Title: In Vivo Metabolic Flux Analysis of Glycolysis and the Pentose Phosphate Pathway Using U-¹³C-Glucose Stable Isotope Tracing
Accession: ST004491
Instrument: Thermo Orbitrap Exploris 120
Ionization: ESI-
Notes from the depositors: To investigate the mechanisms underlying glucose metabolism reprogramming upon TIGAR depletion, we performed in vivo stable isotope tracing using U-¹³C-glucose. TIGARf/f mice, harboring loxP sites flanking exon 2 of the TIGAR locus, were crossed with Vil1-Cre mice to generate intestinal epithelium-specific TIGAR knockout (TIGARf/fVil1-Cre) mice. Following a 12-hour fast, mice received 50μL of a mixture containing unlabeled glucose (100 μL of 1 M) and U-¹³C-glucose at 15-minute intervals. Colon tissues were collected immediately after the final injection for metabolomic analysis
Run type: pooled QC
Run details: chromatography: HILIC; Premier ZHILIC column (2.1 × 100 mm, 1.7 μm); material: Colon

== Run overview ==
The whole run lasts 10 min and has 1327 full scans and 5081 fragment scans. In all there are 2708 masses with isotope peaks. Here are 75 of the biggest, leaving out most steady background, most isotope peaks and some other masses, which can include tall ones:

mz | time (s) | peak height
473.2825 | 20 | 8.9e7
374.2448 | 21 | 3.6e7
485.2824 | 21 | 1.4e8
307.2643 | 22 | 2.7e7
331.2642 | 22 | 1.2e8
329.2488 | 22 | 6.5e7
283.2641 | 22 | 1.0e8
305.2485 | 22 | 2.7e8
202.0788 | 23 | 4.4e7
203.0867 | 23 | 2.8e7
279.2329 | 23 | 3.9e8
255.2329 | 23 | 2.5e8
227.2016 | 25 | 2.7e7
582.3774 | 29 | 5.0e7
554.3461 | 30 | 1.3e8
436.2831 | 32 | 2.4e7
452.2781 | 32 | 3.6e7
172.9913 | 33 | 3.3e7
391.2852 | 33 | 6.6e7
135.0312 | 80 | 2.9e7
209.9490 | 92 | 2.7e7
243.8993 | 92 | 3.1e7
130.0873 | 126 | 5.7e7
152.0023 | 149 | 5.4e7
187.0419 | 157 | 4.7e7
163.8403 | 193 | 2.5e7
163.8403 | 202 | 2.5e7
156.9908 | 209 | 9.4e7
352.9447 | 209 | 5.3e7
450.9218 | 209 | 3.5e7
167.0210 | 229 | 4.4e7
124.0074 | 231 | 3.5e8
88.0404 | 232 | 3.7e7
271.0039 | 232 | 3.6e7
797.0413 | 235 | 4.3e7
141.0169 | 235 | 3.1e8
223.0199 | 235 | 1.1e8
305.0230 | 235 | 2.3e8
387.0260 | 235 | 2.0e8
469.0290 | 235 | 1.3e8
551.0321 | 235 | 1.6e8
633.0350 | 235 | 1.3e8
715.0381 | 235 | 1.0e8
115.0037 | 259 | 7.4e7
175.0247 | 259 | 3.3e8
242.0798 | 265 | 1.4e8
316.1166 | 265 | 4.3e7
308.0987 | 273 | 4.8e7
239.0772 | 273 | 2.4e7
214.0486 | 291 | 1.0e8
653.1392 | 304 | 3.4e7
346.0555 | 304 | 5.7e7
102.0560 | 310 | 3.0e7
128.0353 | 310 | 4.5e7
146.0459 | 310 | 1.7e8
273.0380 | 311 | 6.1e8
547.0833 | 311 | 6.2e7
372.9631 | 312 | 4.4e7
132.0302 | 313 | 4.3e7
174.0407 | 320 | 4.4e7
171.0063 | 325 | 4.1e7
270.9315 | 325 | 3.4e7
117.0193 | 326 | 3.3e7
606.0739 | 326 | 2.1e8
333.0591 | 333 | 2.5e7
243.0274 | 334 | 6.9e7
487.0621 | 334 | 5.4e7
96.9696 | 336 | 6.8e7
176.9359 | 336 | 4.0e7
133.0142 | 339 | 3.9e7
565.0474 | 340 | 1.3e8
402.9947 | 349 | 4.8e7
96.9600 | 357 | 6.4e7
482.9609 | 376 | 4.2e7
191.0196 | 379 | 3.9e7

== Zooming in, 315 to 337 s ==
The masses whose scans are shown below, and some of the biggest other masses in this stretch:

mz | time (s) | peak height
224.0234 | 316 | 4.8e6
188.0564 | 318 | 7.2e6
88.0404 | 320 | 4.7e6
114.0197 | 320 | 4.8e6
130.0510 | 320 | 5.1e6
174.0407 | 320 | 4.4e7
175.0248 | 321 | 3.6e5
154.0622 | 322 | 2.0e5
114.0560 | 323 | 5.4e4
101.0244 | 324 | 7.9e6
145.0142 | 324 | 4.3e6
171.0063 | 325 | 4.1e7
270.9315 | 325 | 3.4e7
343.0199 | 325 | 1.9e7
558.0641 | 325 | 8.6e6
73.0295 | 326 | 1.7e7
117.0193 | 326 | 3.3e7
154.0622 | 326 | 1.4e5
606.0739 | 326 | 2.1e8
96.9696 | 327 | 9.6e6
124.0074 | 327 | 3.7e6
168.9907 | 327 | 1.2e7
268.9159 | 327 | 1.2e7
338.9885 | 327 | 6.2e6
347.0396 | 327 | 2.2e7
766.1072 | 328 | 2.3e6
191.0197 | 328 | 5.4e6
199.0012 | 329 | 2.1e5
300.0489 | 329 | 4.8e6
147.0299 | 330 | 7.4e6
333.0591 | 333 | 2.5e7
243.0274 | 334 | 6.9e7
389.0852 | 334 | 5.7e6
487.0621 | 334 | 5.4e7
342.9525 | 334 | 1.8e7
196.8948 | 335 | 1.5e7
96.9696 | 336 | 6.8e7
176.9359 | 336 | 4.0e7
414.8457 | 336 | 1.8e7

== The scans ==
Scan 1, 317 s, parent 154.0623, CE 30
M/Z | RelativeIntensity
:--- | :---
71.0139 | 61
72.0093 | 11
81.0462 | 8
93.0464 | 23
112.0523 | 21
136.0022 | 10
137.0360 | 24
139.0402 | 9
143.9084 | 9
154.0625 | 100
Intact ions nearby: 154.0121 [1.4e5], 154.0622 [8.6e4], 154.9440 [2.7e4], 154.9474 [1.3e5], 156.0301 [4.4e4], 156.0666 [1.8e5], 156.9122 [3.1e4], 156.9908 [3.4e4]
The ion is C6H8N3O2-. (p = 1.00).
Annotated peaks:
- 71.0139 C3H3O2- (loss of C3H5N3)
- 72.0093 C2H2NO2- (loss of C4H6N2)
- 81.0462 C4H5N2- (loss of C2H3NO2)
- 93.0464 C5H5N2- (loss of CH3NO2)
- 112.0523 C4H6N3O- (loss of C2H2O)
- 137.0360 C6H5N2O2- (loss of NH3)
- 154.0625 precursor

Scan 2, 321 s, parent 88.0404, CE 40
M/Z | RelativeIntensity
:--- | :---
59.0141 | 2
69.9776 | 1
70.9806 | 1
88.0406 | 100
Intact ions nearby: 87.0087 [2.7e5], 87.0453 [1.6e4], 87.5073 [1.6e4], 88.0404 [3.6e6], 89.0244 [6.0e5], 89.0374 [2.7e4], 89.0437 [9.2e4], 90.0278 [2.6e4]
The ion is C3H6NO2-. May be an in-source fragment. (p = 1.00).
Annotated peaks:
- 59.0141 C2H3O2- (loss of CH3N)
- 88.0406 precursor

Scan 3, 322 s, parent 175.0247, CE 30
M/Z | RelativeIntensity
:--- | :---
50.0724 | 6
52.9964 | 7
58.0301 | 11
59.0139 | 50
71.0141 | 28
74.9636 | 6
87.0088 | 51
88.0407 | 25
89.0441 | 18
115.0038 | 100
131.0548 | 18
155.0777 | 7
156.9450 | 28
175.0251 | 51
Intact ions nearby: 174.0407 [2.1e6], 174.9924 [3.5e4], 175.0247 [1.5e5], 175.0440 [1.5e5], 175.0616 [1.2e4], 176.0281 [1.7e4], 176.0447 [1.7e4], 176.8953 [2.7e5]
The ion is C6H7O6-. (p = 1.00).
Annotated peaks:
- 59.0139 C2H3O2- (loss of C4H4O4)
- 71.0141 C3H3O2- (loss of C3H4O4)
- 87.0088 C3H3O3- (loss of C3H4O3)
- 115.0038 C4H3O4- (loss of C2H4O2)
- 175.0251 precursor

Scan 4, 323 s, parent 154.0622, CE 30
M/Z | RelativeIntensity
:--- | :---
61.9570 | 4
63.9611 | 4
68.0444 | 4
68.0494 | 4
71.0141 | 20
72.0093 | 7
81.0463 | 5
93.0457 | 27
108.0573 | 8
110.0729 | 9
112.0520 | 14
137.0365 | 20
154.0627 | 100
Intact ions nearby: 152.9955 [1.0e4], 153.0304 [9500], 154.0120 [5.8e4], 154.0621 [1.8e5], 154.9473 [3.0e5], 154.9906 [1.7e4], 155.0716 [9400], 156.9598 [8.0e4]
The ion is C6H8N3O2-. (p = 1.00).
Annotated peaks:
- 71.0141 C3H3O2- (loss of C3H5N3)
- 72.0093 C2H2NO2- (loss of C4H6N2)
- 81.0463 C4H5N2- (loss of C2H3NO2)
- 93.0457 C5H5N2- (loss of CH3NO2)
- 108.0573 C5H6N3- (loss of CH2O2)
- 110.0729 C5H8N3- (loss of CO2)
- 112.0520 C4H6N3O- (loss of C2H2O)
- 137.0365 C6H5N2O2- (loss of NH3)
- 154.0627 precursor

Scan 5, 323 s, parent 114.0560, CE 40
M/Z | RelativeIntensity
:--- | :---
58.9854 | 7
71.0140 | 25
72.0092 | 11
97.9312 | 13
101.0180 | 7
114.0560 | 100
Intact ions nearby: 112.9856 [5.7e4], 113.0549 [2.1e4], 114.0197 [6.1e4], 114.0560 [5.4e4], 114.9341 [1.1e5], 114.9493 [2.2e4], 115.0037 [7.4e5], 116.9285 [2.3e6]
The ion is C5H8NO2-. (p = 0.98).
Annotated peaks:
- 71.0140 C3H3O2- (loss of C2H5N)
- 72.0092 C2H2NO2- (loss of C3H6)
- 114.0560 precursor

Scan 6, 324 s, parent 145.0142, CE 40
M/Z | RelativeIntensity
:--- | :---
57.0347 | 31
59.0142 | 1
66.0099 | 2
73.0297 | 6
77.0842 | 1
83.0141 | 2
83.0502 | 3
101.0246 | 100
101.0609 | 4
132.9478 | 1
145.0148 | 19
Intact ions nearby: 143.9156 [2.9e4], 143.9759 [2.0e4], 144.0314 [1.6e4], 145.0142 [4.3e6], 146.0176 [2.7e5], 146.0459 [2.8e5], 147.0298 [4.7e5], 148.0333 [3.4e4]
The ion is C5H5O5-. (p = 1.00).
Annotated peaks:
- 57.0347 C3H5O- (loss of C2O4)
- 73.0297 C3H5O2- (loss of C2O3)
- 101.0246 C4H5O3- (loss of CO2)
- 145.0148 precursor

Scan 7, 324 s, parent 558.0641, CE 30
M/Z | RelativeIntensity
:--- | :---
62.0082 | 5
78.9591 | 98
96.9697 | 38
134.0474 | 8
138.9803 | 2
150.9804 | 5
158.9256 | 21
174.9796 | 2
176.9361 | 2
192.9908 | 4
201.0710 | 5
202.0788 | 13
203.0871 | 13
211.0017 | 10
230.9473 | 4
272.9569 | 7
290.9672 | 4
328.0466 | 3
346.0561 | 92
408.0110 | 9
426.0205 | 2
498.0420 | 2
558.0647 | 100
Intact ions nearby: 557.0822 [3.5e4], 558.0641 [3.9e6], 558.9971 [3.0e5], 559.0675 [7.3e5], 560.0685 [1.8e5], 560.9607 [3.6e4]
[M-H]- of Adenosine 5'-diphosphoribose (C15H23N5O14P2); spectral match. Nc1ncnc2c1ncn2C1OC(COP(=O)(O)OP(=O)(O)OCC2OC(O)C(O)C2O)C(O)C1O The isomer Nc1ncnc2c1ncn2C1OC(COP(=O)(O)OP(=O)(O)OCC(O)C(O)C(O)C=O)C(O)C1O fits about as well.
Annotated peaks:
- 78.9591 O3P-
- 96.9697 H2O4P-
- 134.0474 C5H4N5-
- 138.9803 C2H4O5P-
- 150.9804 C3H4O5P-
- 174.9796 C5H4O5P-
- 192.9908 C5H6O6P-
- 211.0017 C5H8O7P-
- 272.9569 C5H7O9P2-
- 290.9672 C5H9O10P2-
- 328.0466 C8H16N3O7P2-
- 346.0561 C10H13N5O7P-
- 558.0647 precursor

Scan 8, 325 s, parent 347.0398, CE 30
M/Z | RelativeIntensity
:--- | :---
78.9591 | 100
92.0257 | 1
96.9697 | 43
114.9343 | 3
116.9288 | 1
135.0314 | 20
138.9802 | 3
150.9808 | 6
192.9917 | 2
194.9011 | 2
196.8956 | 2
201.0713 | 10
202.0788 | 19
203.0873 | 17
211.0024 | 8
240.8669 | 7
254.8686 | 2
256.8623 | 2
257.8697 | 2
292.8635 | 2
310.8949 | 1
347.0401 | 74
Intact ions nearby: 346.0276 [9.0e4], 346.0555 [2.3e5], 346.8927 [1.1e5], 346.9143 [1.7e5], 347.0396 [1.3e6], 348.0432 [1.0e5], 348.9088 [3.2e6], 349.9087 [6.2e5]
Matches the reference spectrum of Inosine-5'-monophosphate. Formula C10H13N4O8P, ion [M-H]-, structure O=c1[nH]cnc2c1ncn2C1OC(COP(=O)(O)O)C(O)C1O.
Annotated peaks:
- 78.9591 O3P- metaphosphate
- 92.0257 C4H2N3-
- 96.9697 H2O4P- dihydrogen phosphate
- 135.0314 C5H3N4O- (*n1cnc2c(=O)[nH]cnc21)
- 138.9802 C2H4O5P-
- 347.0401 precursor

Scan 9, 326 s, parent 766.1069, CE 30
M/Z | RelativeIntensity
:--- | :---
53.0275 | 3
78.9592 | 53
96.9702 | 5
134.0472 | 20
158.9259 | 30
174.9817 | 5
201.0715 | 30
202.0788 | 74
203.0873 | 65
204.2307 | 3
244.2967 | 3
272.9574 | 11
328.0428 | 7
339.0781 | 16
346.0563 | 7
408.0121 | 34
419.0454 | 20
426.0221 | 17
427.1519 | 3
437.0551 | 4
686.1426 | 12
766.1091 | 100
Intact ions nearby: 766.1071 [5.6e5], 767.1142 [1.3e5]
The ion is C21H35N7O16P3S-. (p = 0.99). Class: Purine nucleotides.
Annotated peaks:
- 78.9592 O3P-
- 96.9702 H2O4P-
- 134.0472 C5H4N5-
- 686.1426 C21H34N7O13P2S- (loss of HPO3)
- 766.1091 precursor

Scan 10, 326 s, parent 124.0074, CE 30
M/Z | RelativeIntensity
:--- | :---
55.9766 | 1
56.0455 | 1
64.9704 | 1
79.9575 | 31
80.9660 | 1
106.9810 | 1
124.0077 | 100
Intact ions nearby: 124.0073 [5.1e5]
[M-H]- of C2H7NO3S: Taurine, NCCS(=O)(=O)O, or an isomer much like it. (p = 0.96).
Possible structures for C2H7NO3S [M-H]- (probability):
- Taurine, NCCS(=O)(=O)O 48%
- something else 52%

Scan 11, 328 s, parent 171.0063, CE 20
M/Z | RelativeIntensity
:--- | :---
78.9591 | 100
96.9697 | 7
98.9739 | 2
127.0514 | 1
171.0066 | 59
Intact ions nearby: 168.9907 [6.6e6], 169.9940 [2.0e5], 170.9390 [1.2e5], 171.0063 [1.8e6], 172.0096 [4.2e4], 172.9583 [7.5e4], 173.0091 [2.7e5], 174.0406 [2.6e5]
The ion is C3H8O6P-. May be an in-source fragment. (p = 1.00).
Annotated peaks:
- 78.9591 O3P- (loss of C3H8O3)
- 96.9697 H2O4P- (loss of C3H6O2)
- 171.0066 precursor

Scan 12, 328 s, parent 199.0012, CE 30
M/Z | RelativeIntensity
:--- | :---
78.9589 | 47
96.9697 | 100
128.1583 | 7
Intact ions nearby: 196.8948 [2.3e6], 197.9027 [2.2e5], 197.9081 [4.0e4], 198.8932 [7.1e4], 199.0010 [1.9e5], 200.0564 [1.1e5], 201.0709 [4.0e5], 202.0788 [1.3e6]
Likely formula C4H9O7P ([M-H]-, ion C4H8O7P-). (p = 0.92).
Annotated peaks:
- 78.9589 O3P- (loss of C4H8O4)
- 96.9697 H2O4P- (loss of C4H6O3)
Possible structures for C4H9O7P [M-H]- (probability):
- Erythrose 4-phosphate, O=CC(O)C(O)COP(=O)(O)O 37%
- Erythrulose 1-phosphate, O=C(COP(=O)(O)O)C(O)CO 7%
- Erythrose-4-phosphate, O=C(CO)C(O)COP(=O)(O)O 3%
- O=C(O)COCCOP(=O)(O)O (in silico) 3%
- something else 50%

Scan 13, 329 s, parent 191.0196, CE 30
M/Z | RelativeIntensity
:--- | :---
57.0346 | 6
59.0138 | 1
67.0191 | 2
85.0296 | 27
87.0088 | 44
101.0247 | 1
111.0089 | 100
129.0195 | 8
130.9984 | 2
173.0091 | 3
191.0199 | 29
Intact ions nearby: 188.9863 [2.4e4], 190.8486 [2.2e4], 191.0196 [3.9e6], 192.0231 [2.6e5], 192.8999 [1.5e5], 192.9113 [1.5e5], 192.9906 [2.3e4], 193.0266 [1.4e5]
[M-H]- of Citric acid (C6H8O7); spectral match. O=C(O)CC(O)(CC(=O)O)C(=O)O.
Annotated peaks:
- 57.0346 C3H5O- (loss of C3H2O6)
- 67.0191 C4H3O- (loss of C2H4O6)
- 85.0296 C4H5O2- (loss of C2H2O5)
- 87.0088 C3H3O3- (loss of C3H4O4)
- 101.0247 C4H5O3- (loss of C2H2O4)
- 111.0089 C5H3O3- (loss of CH4O4)
- 129.0195 C5H5O4- (loss of CH2O3)
- 130.9984 C4H3O5- (*C(O)(CC(=O)O)C(=O)O)
- 173.0091 C6H5O6- (loss of H2O)
- 191.0199 precursor

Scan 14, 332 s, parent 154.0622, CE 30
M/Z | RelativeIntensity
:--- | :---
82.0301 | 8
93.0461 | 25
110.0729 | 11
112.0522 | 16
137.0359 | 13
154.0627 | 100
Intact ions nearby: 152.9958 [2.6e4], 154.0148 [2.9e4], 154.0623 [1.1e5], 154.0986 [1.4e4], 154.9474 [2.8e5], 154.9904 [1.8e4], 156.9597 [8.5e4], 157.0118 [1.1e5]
The ion is C6H8N3O2-. (p = 1.00). Class: Carboxylic acids and derivatives.
Annotated peaks:
- 82.0301 C4H4NO- (loss of C2H4N2O)
- 93.0461 C5H5N2- (loss of CH3NO2)
- 110.0729 C5H8N3- (loss of CO2)
- 112.0522 C4H6N3O- (loss of C2H2O)
- 137.0359 C6H5N2O2- (loss of NH3)
- 154.0627 precursor

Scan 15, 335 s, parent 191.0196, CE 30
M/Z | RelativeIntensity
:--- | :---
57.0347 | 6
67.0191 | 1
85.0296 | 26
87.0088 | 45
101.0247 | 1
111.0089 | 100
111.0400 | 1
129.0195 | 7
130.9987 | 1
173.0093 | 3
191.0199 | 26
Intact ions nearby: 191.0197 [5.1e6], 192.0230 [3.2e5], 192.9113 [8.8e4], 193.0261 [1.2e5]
Neutral formula C6H8O7 ([M-H]-); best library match Citric acid, SMILES O=C(O)CC(O)(CC(=O)O)C(=O)O.
Annotated peaks:
- 57.0347 C3H5O- (loss of C3H2O6)
- 67.0191 C4H3O- (loss of C2H4O6)
- 85.0296 C4H5O2- (loss of C2H2O5)
- 87.0088 C3H3O3- (loss of C3H4O4)
- 101.0247 C4H5O3- (loss of C2H2O4)
- 111.0089 C5H3O3- (loss of CH4O4)
- 129.0195 C5H5O4- (loss of CH2O3)
- 130.9987 C4H3O5- (*C(O)(CC(=O)O)C(=O)O)
- 173.0093 C6H5O6- (loss of H2O)
- 191.0199 precursor

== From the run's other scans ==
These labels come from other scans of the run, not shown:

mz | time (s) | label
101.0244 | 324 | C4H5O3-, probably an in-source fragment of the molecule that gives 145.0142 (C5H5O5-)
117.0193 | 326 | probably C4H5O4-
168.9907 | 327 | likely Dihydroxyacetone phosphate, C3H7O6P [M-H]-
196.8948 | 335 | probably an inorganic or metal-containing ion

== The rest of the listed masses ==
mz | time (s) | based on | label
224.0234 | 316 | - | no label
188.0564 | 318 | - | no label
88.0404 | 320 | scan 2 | C3H6NO2-
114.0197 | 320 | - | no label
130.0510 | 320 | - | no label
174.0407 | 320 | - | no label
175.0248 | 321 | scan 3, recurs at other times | C6H7O6- (perhaps background, or a peak's tail)
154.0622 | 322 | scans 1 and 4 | C6H8N3O2-
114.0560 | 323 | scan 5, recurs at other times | C5H8NO2- (perhaps background, or a peak's tail)
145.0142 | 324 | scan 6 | C5H5O5-
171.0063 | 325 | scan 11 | C3H8O6P-
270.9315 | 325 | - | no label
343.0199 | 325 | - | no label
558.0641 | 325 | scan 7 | putatively Adenosine 5'-diphosphoribose or an isomer, C15H23N5O14P2 [M-H]-
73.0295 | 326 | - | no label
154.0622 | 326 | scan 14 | C6H8N3O2-
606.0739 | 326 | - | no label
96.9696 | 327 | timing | probably an in-source fragment of the molecule that gives 347.0396 (putatively Inosine-5'-monophosphate)
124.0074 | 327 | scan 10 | Taurine or an isomer, C2H7NO3S [M-H]-
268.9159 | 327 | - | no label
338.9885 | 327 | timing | probably [2M-H]- of the molecule that gives 168.9907 (likely Dihydroxyacetone phosphate)
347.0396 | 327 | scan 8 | putatively Inosine-5'-monophosphate, C10H13N4O8P [M-H]-
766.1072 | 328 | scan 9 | C21H35N7O16P3S-
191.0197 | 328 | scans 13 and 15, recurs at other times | putatively Citric acid, C6H8O7 [M-H]- (perhaps background, or a peak's tail)
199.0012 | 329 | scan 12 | probably C4H9O7P [M-H]-
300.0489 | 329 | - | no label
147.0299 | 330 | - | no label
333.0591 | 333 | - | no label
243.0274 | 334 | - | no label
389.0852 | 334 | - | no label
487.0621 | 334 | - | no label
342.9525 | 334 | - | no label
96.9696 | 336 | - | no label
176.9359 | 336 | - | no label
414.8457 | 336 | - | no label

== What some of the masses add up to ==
- At 327 s, 2 masses probably come from one molecule, putatively Inosine-5'-monophosphate (C10H13N4O8P): 347.0396 [M-H]- and 96.9696 fragment.
- At 327 s, 2 masses probably come from one molecule, likely Dihydroxyacetone phosphate (C3H7O6P): 168.9907 [M-H]- and 338.9885 [2M-H]-.